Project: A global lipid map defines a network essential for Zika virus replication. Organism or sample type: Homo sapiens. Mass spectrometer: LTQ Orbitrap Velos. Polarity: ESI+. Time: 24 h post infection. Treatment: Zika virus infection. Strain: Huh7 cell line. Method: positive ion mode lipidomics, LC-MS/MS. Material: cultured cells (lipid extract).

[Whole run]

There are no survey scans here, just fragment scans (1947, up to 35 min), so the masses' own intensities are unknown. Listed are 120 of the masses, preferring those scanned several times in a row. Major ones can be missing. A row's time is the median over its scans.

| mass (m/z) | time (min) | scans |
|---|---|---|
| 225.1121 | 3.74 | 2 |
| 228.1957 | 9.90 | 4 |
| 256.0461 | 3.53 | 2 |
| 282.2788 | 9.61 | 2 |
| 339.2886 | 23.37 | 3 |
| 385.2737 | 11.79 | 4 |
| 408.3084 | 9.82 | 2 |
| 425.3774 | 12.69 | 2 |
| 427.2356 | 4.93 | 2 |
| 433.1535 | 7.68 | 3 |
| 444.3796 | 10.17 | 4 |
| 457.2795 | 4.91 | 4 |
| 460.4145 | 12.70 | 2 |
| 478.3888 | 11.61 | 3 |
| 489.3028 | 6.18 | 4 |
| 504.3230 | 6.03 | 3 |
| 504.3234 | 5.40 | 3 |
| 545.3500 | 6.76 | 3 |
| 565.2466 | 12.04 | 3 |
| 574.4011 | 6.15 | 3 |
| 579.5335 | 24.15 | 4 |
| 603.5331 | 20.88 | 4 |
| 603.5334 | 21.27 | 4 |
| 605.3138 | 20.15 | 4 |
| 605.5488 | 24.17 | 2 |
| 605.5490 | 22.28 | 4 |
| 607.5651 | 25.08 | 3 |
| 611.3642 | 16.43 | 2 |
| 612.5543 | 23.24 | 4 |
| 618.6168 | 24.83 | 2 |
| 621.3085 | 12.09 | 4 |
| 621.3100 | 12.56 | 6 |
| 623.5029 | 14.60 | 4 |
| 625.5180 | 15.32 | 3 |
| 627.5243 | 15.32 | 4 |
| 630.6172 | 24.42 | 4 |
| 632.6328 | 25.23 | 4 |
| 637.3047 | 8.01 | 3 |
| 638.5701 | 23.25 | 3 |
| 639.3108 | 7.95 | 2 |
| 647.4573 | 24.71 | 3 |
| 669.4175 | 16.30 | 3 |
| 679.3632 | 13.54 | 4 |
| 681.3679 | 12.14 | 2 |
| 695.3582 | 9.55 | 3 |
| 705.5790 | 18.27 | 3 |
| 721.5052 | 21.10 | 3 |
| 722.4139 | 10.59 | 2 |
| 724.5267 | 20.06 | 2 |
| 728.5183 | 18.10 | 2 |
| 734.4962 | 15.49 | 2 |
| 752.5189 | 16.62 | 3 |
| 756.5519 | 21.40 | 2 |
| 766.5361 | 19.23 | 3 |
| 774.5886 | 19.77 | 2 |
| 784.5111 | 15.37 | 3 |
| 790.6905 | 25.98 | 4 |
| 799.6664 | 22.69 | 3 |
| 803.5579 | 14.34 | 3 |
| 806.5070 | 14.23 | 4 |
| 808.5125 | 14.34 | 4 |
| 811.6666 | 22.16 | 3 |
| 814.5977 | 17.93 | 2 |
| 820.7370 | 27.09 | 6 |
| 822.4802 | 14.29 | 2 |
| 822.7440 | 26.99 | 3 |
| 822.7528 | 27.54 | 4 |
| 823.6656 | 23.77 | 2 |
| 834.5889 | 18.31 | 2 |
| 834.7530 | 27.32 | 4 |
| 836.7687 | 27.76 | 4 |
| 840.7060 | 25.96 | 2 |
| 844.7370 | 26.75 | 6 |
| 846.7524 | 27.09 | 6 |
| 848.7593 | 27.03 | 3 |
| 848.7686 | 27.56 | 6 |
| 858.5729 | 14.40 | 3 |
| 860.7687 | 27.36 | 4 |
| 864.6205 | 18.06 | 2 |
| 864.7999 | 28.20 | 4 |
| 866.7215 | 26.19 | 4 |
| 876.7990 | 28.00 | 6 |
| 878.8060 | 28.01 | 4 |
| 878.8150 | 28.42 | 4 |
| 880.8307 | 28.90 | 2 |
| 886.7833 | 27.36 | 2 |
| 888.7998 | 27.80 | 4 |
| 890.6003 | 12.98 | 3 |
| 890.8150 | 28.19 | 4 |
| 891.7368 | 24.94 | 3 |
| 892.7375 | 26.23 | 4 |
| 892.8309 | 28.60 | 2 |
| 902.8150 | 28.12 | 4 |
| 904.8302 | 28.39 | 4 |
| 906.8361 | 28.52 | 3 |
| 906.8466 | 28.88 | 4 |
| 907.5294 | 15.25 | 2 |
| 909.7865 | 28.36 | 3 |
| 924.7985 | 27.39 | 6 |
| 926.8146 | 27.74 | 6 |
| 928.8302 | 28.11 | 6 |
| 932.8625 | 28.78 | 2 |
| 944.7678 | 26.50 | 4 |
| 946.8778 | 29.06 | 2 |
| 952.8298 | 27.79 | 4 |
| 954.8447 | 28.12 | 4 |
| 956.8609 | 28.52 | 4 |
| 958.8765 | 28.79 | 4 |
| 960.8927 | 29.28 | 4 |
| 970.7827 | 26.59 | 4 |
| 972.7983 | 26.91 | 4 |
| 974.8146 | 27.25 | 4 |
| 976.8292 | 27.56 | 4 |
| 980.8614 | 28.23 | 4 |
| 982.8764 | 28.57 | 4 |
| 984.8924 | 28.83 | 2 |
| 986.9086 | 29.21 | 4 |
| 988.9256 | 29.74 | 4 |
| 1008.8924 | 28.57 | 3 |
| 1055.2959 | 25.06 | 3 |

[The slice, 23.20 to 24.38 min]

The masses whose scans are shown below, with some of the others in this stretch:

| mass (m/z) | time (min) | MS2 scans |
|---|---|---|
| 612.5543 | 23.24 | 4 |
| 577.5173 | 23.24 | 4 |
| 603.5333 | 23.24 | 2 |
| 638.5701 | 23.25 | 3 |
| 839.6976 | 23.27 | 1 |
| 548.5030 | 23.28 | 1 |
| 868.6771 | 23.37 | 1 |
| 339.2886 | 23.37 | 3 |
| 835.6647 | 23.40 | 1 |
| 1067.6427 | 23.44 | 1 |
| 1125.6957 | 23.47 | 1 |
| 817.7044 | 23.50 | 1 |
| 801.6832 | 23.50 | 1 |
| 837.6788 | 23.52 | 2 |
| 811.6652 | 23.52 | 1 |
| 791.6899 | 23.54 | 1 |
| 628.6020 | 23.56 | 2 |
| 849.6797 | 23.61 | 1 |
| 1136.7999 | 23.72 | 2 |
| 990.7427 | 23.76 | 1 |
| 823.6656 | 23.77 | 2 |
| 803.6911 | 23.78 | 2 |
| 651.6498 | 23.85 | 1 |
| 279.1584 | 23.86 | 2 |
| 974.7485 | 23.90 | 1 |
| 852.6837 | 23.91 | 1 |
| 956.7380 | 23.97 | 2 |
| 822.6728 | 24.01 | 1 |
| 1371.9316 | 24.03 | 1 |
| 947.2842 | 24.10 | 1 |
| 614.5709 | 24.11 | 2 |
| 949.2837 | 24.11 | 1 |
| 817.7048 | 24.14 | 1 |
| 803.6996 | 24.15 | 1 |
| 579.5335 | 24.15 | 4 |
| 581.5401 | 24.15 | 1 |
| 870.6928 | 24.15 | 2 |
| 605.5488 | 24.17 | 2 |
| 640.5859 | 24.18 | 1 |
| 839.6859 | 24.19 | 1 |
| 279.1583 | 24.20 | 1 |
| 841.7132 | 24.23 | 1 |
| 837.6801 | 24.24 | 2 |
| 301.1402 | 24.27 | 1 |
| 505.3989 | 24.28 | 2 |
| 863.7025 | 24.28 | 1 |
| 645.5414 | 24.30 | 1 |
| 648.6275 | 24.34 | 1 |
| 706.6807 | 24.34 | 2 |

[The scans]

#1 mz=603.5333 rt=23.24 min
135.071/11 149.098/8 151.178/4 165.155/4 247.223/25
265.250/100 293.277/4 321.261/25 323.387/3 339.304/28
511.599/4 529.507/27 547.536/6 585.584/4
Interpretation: Best ion formula, uncertain: C39H71O4+.

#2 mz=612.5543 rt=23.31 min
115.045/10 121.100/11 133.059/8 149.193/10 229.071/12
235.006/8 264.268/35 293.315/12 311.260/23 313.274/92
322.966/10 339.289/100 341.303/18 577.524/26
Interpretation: Best ion formula, uncertain: C37H74NO5+. This scan alone may not settle the call. Estimated probability 0.79.
Annotated peaks: 264.268: C18H34N+; 311.260: C22H33N+•; 313.274: C19H37O3+; 339.289: C21H39O3+

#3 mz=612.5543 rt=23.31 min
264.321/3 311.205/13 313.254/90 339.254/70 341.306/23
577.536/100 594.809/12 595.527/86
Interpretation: Ion formula C37H74NO5+; adduct and structure open. This scan alone may not settle the call.

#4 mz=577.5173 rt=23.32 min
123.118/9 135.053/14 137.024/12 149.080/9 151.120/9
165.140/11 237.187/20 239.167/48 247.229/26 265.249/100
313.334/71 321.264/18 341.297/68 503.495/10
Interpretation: Best ion formula, uncertain: C37H69O4+. This scan alone may not settle the call. Much of the strong signal is not assigned to this ion.

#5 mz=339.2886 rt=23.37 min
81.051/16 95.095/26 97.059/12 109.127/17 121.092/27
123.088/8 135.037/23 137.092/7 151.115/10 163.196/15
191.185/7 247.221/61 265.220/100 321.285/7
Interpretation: Ion formula C21H39O3+; adduct and structure open. This scan alone may not settle the call. Much of the strong signal is not assigned to this ion.

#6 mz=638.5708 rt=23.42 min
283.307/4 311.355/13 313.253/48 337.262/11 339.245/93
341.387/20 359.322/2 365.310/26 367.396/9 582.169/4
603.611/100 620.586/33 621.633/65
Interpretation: Best ion formula, uncertain: C39H76NO5+. Much of the strong signal is not assigned to this ion.

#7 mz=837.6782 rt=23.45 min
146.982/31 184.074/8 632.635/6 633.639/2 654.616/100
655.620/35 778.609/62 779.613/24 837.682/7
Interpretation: Ion C47H95N2NaO6P+, likely [M+Na]+ of C47H95N2O6P; structure open. Estimated probability 0.99. Class: Sphingolipids.
Annotated peaks: 146.982: C2H5NaO4P+; 778.609: C44H86NNaO6P+ loss of C3H9N; 837.682: C47H95N2NaO6P+ precursor

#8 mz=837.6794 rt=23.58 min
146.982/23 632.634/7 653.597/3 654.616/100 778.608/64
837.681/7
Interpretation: Likely the lipid SM 42:1;O2 (C47H95N2O6P, [M+Na]+). Estimated probability 0.83.
Annotated peaks: 146.982: C2H5NaO4P+; 632.634: C42H82NO2+; 778.608: C44H86NNaO6P+ loss of C3H9N; 837.681: C47H95N2NaO6P+ precursor

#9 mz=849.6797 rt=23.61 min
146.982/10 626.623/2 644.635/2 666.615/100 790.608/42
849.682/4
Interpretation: Lipid SM 43:2;O2 (C48H95N2O6P, [M+Na]+); chains and positions are not fixed. Estimated probability 0.97.
Annotated peaks: 146.982: C2H5NaO4P+; 666.615: C43H81NNaO2+; 790.608: C45H86NNaO6P+ loss of C3H9N; 849.682: C48H95N2NaO6P+ precursor

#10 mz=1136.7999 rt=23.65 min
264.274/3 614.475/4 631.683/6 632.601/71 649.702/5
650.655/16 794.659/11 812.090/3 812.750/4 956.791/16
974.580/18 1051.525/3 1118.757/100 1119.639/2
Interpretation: Best ion formula, uncertain: C60H114NO18+. This scan alone may not settle the call. Much of the strong signal is not assigned to this ion.

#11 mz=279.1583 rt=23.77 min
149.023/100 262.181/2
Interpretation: Ion C16H23O4+, likely [M+H]+ of C16H22O4; structure open. Estimated probability 0.77. Class: Benzene and substituted derivatives.
Annotated peaks: 149.023: C8H5O3+
Possible structures for C16H22O4 [M+H]+ (probability): Dibutyl phthalate, CCCCOC(=O)c1ccccc1C(=O)OCCCC 0.27; Diisobutyl phthalate, CC(C)COC(=O)c1ccccc1C(=O)OCC(C)C 0.06; Octyl hydrogen phthalate, CCCCCCCCOC(=O)c1ccccc1C(=O)O 0.05; none of these 0.62

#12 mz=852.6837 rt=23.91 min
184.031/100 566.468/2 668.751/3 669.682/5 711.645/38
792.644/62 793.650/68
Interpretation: A weak lead: PC O-42:4, C50H94NO7P, [M+H]+. Estimated probability 0.60.

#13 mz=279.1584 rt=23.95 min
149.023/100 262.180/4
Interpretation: Ion C16H23O4+, likely [M+H]+ of C16H22O4; structure open. Estimated probability 0.89. Class: Benzene and substituted derivatives.
Annotated peaks: 149.023: C8H5O3+
Possible structures for C16H22O4 [M+H]+ (probability): Dibutyl phthalate, CCCCOC(=O)c1ccccc1C(=O)OCCCC 0.29; Diisobutyl phthalate, CC(C)COC(=O)c1ccccc1C(=O)OCC(C)C 0.08; Octyl hydrogen phthalate, CCCCCCCCOC(=O)c1ccccc1C(=O)O 0.05; none of these 0.58

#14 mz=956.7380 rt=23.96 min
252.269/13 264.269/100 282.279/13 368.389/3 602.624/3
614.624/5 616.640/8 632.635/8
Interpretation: A weak lead: Hex2Cer 42:1;O2, C54H103NO13, [M+H-H2O]+. Estimated probability 0.67.
Annotated peaks: 252.269: C17H34N+; 264.269: C18H34N+; 282.279: C18H36NO+; 614.624: C42H80NO+; 616.640: C42H82NO+; 632.635: C42H82NO2+

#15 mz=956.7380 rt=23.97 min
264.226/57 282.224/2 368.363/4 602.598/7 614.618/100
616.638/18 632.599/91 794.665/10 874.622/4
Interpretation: Ion formula C54H102NO12+; adduct and structure open. This scan alone may not settle the call.

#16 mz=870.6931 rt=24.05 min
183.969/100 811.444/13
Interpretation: Best ion formula, uncertain: C50H97NO8P+. Much of the strong signal is not assigned to this ion.

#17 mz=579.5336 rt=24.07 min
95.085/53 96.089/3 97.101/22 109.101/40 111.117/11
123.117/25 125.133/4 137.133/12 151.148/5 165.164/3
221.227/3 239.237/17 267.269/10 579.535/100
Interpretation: Best ion formula, uncertain: C37H71O4+.
Annotated peaks: 95.085: C7H11+; 97.101: C7H13+; 109.101: C8H13+; 111.117: C8H15+; 123.117: C9H15+; 125.133: C9H17+; 137.133: C10H17+; 151.148: C11H19+; 165.164: C12H21+; 221.227: C16H29+; 239.237: C16H31O+; 267.269: C18H35O+; 579.535: C37H71O4+ precursor

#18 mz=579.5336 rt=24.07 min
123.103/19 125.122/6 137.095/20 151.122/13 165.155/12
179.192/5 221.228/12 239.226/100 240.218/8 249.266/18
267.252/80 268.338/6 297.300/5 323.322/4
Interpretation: Ion formula C37H71O4+; adduct and structure open. This scan alone may not settle the call.

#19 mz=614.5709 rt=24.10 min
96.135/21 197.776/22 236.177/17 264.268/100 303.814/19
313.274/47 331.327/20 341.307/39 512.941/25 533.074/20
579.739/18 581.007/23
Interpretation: Best ion formula, uncertain: C37H76NO5+.

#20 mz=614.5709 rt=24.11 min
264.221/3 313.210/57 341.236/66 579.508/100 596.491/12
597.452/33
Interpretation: Best ion formula, uncertain: C37H76NO5+. This scan alone may not settle the call. Much of the strong signal is not assigned to this ion.

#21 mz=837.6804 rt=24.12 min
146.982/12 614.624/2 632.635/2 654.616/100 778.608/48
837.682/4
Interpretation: Likely the lipid SM 42:1;O2 (C47H95N2O6P, [M+Na]+). Estimated probability 0.83.
Annotated peaks: 146.982: C2H5NaO4P+; 778.608: C44H86NNaO6P+ loss of C3H9N; 837.682: C47H95N2NaO6P+ precursor

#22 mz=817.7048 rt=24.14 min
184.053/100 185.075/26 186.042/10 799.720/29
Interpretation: Best ion formula, uncertain: C47H96N2O6P+. What was isolated is the M+2 isotope of that ion.

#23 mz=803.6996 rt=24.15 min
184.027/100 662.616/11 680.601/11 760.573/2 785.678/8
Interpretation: Best ion formula, uncertain: C46H96N2O6P+. This scan alone may not settle the call.

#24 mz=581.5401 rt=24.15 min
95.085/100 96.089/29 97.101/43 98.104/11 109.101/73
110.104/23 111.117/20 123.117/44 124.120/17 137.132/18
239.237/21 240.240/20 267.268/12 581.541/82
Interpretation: Best ion formula, uncertain: C37H71O4+.

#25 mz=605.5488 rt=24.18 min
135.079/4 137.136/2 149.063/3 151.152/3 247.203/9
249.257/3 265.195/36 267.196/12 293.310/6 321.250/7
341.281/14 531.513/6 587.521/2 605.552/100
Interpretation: Best ion formula, uncertain: C39H73O4+.

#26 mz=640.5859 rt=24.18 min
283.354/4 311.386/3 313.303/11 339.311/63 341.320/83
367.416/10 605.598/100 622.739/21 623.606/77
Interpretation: Best ion formula, uncertain: C39H78NO5+. Much of the strong signal is not assigned to this ion.

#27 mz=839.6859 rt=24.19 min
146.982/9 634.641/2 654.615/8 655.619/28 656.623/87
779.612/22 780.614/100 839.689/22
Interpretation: Best ion formula, uncertain: C47H95N2NaO6P+. What was isolated is the M+2 isotope of that ion.

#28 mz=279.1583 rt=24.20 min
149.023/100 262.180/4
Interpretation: Ion C16H23O4+, likely [M+H]+ of C16H22O4; structure open. Estimated probability 0.78.
Annotated peaks: 149.023: C8H5O3+
Possible structures for C16H22O4 [M+H]+ (probability): Dibutyl phthalate, CCCCOC(=O)c1ccccc1C(=O)OCCCC 0.28; Diisobutyl phthalate, CC(C)COC(=O)c1ccccc1C(=O)OCC(C)C 0.08; Octyl hydrogen phthalate, CCCCCCCCOC(=O)c1ccccc1C(=O)O 0.06; none of these 0.58

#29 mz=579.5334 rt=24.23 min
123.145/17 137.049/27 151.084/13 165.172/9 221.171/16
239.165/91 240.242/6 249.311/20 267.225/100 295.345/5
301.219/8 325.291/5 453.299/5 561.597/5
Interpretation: Ion formula C37H71O4+; adduct and structure open. This scan alone may not settle the call.

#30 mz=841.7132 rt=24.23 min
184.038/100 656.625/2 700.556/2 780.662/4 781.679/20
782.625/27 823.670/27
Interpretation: Best ion formula, uncertain: C49H98N2O6P+. This scan alone may not settle the call.

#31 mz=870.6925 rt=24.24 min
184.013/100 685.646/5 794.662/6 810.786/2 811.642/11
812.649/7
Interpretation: A weak lead: PC 42:2, C50H97NO8P, [M]+. This scan alone may not settle the call. Estimated probability 0.67.
Annotated peaks: 685.646: C46H85O3+; 794.662: C44H93NO8P+ loss of C6H4; 811.642: C47H90NO7P+•

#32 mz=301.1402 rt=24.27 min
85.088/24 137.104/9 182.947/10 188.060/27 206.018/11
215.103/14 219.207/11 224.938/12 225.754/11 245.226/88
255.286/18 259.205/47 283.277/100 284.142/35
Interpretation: Ion formula C16H22NaO4+; adduct and structure open. This ion alone may not settle the call.

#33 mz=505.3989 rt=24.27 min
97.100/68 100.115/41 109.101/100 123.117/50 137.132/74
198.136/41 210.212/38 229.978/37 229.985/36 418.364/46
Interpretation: Best ion formula, uncertain: C30H53N2O4+. Estimated probability 0.50.
Annotated peaks: 97.100: C7H13+; 109.101: C8H13+; 123.117: C9H15+; 137.132: C10H17+
Possible structures for C30H52N2O4 [M+H]+ (probability): bis(3-cyclohexyl-3-pentylazetidin-1-yl), CCCCCC1(C2CCCCC2)CN(OC(=O)C(=O)ON2CC(CCCCC)(C3CCCCC3)C2)C1 0.16; none of these 0.84

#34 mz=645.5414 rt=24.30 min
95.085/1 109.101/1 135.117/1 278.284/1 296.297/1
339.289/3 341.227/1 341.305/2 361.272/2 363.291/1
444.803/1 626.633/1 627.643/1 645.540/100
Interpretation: Ion C39H74NaO5+, likely [M+Na]+ of C39H74O5; structure open.

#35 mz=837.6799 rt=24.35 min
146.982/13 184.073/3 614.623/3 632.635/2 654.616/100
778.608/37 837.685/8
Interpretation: Likely the lipid SM 42:1;O2 (C47H95N2O6P, [M+Na]+). Estimated probability 0.83.
Annotated peaks: 146.982: C2H5NaO4P+; 778.608: C44H86NNaO6P+ loss of C3H9N; 837.685: C47H95N2NaO6P+ precursor

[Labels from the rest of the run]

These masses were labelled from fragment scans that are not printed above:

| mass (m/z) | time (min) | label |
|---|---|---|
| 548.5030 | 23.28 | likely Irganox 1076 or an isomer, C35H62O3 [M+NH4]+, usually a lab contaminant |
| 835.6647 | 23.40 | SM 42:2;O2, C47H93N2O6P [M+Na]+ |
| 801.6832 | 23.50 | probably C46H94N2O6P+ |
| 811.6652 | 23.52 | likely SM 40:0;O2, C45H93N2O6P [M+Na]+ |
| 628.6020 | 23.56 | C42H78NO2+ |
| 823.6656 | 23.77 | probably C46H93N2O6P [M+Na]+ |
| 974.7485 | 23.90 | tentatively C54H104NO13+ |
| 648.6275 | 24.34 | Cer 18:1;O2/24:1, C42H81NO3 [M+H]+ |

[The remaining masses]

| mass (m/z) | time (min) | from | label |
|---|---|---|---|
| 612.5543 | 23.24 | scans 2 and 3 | tentatively C37H74NO5+ |
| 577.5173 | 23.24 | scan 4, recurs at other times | tentatively C37H69O4+ (the spectrum may be mixed) (perhaps background, or a peak's tail) |
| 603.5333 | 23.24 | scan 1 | tentatively C39H71O4+ |
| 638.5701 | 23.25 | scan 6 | tentatively C39H76NO5+ (the spectrum may be mixed) |
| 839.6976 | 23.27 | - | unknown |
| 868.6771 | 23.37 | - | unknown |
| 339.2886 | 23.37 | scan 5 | probably C21H39O3+ (the spectrum may be mixed) |
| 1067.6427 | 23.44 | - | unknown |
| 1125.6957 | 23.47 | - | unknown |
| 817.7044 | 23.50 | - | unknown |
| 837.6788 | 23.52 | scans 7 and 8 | likely SM 42:1;O2, C47H95N2O6P [M+Na]+ |
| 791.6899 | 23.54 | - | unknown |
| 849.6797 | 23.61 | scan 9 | SM 43:2;O2, C48H95N2O6P [M+Na]+ |
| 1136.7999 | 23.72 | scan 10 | tentatively C60H114NO18+ (the spectrum may be mixed) |
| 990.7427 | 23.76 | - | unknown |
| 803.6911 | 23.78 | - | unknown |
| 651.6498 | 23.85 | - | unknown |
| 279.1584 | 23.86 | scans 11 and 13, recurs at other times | probably C16H22O4 [M+H]+ (perhaps background, or a peak's tail) |
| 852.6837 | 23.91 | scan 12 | tentatively PC O-42:4, C50H94NO7P [M+H]+ |
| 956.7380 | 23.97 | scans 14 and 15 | tentatively Hex2Cer 42:1;O2, C54H103NO13 [M+H-H2O]+ |
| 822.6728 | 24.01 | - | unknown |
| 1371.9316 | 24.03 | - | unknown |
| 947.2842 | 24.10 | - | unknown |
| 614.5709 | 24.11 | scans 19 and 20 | tentatively C37H76NO5+ |
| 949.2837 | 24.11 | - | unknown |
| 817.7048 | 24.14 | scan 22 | perhaps an isotope peak of C47H96N2O6P+ |
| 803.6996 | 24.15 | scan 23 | tentatively C46H96N2O6P+ |
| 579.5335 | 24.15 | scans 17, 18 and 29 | tentatively C37H71O4+ |
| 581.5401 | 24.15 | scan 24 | perhaps an isotope peak of C37H71O4+ |
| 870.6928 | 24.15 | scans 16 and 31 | tentatively PC 42:2, C50H97NO8P [M]+ |
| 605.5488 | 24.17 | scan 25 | tentatively C39H73O4+ |
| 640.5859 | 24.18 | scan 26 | tentatively C39H78NO5+ (the spectrum may be mixed) |
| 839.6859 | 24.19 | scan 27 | perhaps an isotope peak of C47H95N2NaO6P+ |
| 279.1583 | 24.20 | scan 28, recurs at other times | probably C16H22O4 [M+H]+ (perhaps background, or a peak's tail) |
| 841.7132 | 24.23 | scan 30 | tentatively C49H98N2O6P+ |
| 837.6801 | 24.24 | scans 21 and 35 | likely SM 42:1;O2, C47H95N2O6P [M+Na]+ |
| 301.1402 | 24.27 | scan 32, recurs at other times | probably C16H22NaO4+ (perhaps background, or a peak's tail) |
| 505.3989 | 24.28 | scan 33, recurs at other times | tentatively C30H53N2O4+ (perhaps background, or a peak's tail) |
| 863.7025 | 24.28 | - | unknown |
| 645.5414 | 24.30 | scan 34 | probably C39H74O5 [M+Na]+ |
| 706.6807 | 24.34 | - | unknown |